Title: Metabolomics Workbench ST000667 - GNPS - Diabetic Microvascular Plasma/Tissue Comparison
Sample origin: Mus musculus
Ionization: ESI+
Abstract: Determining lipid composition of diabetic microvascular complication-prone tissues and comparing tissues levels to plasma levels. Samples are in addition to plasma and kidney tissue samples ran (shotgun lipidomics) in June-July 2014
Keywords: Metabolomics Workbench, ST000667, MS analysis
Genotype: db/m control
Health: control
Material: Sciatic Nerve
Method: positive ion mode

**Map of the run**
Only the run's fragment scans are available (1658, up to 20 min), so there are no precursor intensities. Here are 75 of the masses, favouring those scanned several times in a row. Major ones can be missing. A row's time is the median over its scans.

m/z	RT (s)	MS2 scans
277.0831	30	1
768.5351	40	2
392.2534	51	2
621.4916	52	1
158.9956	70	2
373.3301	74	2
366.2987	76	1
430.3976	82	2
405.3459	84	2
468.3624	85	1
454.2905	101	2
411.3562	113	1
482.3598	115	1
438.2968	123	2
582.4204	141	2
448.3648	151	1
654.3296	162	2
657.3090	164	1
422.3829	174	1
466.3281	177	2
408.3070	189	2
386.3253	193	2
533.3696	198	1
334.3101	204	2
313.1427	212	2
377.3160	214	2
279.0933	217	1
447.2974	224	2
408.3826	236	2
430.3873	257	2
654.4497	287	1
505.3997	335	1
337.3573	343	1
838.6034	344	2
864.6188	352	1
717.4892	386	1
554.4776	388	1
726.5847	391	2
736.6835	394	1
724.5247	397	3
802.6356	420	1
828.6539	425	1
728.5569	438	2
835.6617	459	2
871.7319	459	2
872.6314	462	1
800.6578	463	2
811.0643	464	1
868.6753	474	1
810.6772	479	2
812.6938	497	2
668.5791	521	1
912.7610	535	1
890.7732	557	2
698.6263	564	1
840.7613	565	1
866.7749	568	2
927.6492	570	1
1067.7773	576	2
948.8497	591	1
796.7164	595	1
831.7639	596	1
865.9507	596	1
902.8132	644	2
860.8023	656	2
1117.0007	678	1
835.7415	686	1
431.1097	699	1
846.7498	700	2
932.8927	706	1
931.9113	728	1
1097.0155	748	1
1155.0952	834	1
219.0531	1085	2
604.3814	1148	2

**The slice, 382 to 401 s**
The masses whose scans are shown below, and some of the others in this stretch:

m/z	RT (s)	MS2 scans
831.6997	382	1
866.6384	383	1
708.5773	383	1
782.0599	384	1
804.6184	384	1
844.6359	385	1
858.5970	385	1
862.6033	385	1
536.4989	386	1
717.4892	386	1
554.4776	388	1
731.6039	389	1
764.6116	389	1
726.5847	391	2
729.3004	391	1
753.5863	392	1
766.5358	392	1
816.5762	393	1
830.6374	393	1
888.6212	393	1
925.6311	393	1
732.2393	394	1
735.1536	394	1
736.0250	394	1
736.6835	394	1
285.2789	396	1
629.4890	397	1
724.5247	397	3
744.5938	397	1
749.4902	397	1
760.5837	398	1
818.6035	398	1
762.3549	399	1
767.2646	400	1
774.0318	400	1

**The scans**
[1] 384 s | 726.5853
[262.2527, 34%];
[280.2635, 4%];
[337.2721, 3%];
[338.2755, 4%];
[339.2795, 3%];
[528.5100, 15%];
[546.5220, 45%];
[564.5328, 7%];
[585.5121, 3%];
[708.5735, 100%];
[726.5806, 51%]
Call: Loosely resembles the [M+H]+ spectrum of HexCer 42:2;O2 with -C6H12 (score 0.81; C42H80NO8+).

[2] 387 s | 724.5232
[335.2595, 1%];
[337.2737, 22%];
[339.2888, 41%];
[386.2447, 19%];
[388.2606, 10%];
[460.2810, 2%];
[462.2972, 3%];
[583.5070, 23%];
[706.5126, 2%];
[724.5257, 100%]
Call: A weak lead: PE O-36:5, C41H74NO7P, [M+H]+. Confidence 0.64.
Assigned peaks:
- 337.2737: C21H37O3+
- 339.2888: C21H39O3+
- 386.2447: C20H37NO4P+
- 388.2606: C20H39NO4P+
- 460.2810: C23H43NO6P+
- 462.2972: C23H45NO6P+
- 583.5070: C39H67O3+ loss of C2H8NO4P
- 706.5126: C41H73NO6P+ loss of H2O
- 724.5257: C41H75NO7P+ (precursor)

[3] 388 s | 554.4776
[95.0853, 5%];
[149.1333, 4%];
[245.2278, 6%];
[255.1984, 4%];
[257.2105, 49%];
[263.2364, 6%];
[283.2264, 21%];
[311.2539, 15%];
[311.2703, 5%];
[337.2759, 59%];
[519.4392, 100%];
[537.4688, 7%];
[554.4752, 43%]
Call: [M+NH4]+ of DG 30:2, C33H60O5 (rule-based lipid annotation).
Assigned peaks:
- 95.0853: C7H11+
- 245.2278: C18H29+
- 257.2105: C15H29O3+
- 263.2364: C18H31O+
- 283.2264: C17H31O3+
- 337.2759: C21H37O3+
- 519.4392: C33H59O4+ loss of H2O + NH3
- 554.4752: C33H64NO5+ (precursor)

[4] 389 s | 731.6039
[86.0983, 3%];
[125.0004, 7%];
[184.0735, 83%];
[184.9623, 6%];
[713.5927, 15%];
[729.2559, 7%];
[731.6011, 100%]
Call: [M+H]+ of SM 36:1;O2, C41H83N2O6P (rule-based lipid annotation). Only the total of carbons and double bonds is known.
Assigned peaks:
- 125.0004: C2H6O4P+
- 184.0735: C5H15NO4P+
- 713.5927: C41H82N2O5P+ loss of H2O
- 731.6011: C41H84N2O6P+ (precursor)

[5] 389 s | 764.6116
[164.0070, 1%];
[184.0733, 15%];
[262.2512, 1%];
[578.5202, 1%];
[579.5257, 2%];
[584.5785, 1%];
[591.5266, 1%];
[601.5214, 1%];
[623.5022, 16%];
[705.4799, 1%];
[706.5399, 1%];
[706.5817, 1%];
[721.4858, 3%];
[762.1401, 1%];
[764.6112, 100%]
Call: A weak lead: PC O-34:0;O, C42H86NO8P, [M+H]+. Confidence 0.61.
Assigned peaks:
- 184.0733: C5H15NO4P+
- 262.2512: C18H32N+
- 584.5785: C40H74NO+
- 601.5214: C39H69O4+
- 623.5022: C34H72O7P+ loss of C8H15NO
- 706.5399: C38H77NO8P+ loss of C4H10
- 764.6112: C42H87NO8P+ (precursor)

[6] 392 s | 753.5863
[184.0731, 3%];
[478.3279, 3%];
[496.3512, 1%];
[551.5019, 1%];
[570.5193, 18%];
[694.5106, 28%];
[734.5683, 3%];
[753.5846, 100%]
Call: Elutes with scan 4, and the two masses fit one molecule, C41H83N2O6P, as [M+H]+ there and [M+Na]+ here. The ion is then C41H83N2NaO6P+.
Assigned peaks:
- 694.5106: C38H74NNaO6P+ loss of C3H9N
- 753.5846: C41H83N2NaO6P+ (precursor)

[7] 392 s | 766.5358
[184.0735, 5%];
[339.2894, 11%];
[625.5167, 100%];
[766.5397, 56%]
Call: Composition C43H77NO8P+; not identified further.

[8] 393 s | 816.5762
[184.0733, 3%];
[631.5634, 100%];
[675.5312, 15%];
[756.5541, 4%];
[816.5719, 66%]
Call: Composition C44H83NO10P+; not identified further. Confidence 0.99. Class: Glycerophospholipids.
Assigned peaks:
- 631.5634: C41H75O4+ loss of C3H8NO6P
- 675.5312: C38H76O7P+ loss of C6H7NO3
- 756.5541: C42H79NO8P+ loss of C2H4O2
- 816.5719: C44H83NO10P+ (precursor)

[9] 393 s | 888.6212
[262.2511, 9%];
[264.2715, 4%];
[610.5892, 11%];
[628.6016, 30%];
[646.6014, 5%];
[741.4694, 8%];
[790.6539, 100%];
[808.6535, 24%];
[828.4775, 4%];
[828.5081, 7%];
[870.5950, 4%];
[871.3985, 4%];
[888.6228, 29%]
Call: A weak lead: SHexCer 42:3;O2, C48H89NO11S, [M+H]+. Confidence 0.98.
Assigned peaks:
- 628.6016: C42H78NO2+
- 646.6014: C38H80NO6+
- 790.6539: C48H88NO7+ loss of H2O4S
- 888.6228: C48H90NO11S+ (precursor)

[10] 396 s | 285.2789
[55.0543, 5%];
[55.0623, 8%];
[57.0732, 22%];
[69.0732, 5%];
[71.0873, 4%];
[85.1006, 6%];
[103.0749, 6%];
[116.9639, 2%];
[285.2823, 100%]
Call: By mass alone: 85.1006 C6H13+, 55.0543 C4H7+.

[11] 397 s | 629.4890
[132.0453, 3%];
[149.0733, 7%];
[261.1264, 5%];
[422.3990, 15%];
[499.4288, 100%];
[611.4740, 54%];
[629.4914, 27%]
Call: Likely formula C35H68N2O5S ([M+H]+, ion C35H69N2O5S+). Confidence 0.98.
Chance of each structure for C35H68N2O5S [M+H]+:
- CCCCCCCCCCCCCCCCCCCCCCCC(=O)SCCNC(=O)CCNC(=O)C(O)C(C)(C)CO (in silico) 0.11
- none of these 0.89
Assigned peaks:
- 149.0733: C5H13N2OS+
- 422.3990: C27H52NO2+
- 629.4914: C35H69N2O5S+ (precursor)

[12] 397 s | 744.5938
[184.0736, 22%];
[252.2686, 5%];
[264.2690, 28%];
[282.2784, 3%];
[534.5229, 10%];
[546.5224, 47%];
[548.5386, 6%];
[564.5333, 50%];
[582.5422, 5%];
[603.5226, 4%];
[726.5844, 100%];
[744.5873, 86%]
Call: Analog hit: HexCer 35:1;O2 | [M+H]+ | delta +30.0106 | +CH2O. So [M+H]+ of C42H81NO9. The formula is firmer than the structure.
Assigned peaks:
- 252.2686: C17H34N+
- 264.2690: C18H34N+
- 282.2784: C18H36NO+
- 534.5229: C35H68NO2+
- 546.5224: C36H68NO2+ loss of C6H14O7
- 548.5386: C36H70NO2+ loss of C6H12O7
- 564.5333: C36H70NO3+ loss of C6H12O6
- 726.5844: C42H80NO8+ loss of H2O

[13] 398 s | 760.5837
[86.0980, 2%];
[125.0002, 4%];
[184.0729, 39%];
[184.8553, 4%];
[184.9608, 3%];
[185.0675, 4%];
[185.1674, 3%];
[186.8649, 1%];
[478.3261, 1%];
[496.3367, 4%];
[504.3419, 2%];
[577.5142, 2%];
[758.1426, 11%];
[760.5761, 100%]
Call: PC 34:1, C42H82NO8P, [M+H]+; phosphatidylcholine by its class-specific fragments.
Assigned peaks:
- 125.0002: C2H6O4P+
- 184.0729: C5H15NO4P+
- 496.3367: C24H51NO7P+
- 504.3419: C26H51NO6P+
- 760.5761: C42H83NO8P+ (precursor)

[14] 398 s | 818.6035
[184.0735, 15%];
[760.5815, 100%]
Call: A weak lead: PC O-40:7, C48H84NO7P, [M+H]+. Confidence 0.70.
Assigned peaks:
- 184.0735: C5H15NO4P+
- 760.5815: C46H81O6P+•

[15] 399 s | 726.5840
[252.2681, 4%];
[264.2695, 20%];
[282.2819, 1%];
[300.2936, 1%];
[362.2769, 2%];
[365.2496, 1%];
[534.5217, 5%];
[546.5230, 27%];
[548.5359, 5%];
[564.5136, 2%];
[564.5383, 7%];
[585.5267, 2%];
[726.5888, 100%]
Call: [M+H]+ of HexCer 18:1;O2/18:1, C42H79NO8 (rule-based lipid annotation).
Assigned peaks:
- 252.2681: C17H34N+
- 264.2695: C18H34N+
- 365.2496: C25H33O2+
- 534.5217: C35H68NO2+ loss of C7H12O6
- 546.5230: C36H68NO2+ loss of C6H12O6
- 564.5136: C39H66NO+
- 564.5383: C36H70NO3+ loss of C6H10O5
- 585.5267: C39H69O3+
- 726.5888: C42H80NO8+ (precursor)

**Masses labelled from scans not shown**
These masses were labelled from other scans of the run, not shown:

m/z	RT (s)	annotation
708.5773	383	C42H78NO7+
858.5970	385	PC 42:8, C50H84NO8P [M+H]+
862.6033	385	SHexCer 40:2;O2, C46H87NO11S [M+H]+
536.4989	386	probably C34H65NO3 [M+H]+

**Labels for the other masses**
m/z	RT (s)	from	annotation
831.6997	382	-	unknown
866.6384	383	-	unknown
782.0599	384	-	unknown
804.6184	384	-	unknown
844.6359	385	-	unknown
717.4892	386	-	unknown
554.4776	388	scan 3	DG 30:2, C33H60O5 [M+NH4]+
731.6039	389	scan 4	SM 36:1;O2, C41H83N2O6P [M+H]+
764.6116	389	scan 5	tentatively PC O-34:0;O, C42H86NO8P [M+H]+
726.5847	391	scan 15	HexCer 18:1;O2/18:1, C42H79NO8 [M+H]+
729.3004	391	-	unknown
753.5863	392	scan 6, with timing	probably [M+Na]+ of the molecule that gives 731.6039 (SM 36:1;O2)
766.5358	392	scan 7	probably C43H77NO8P+
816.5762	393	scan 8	C44H83NO10P+
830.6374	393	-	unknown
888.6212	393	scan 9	tentatively SHexCer 42:3;O2, C48H89NO11S [M+H]+
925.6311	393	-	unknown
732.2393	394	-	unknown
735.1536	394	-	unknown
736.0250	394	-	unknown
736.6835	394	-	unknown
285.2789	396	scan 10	unknown
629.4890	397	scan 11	probably C35H68N2O5S [M+H]+
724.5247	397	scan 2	tentatively PE O-36:5, C41H74NO7P [M+H]+
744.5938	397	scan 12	probably C42H81NO9 [M+H]+
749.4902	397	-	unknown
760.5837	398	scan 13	PC 34:1, C42H82NO8P [M+H]+
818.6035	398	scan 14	tentatively PC O-40:7, C48H84NO7P [M+H]+
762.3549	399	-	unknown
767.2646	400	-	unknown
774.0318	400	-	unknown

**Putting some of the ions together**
- At 389 s, 2 masses probably come from one molecule, SM 36:1;O2 (C41H83N2O6P): 731.6039 [M+H]+ and 753.5863 [M+Na]+.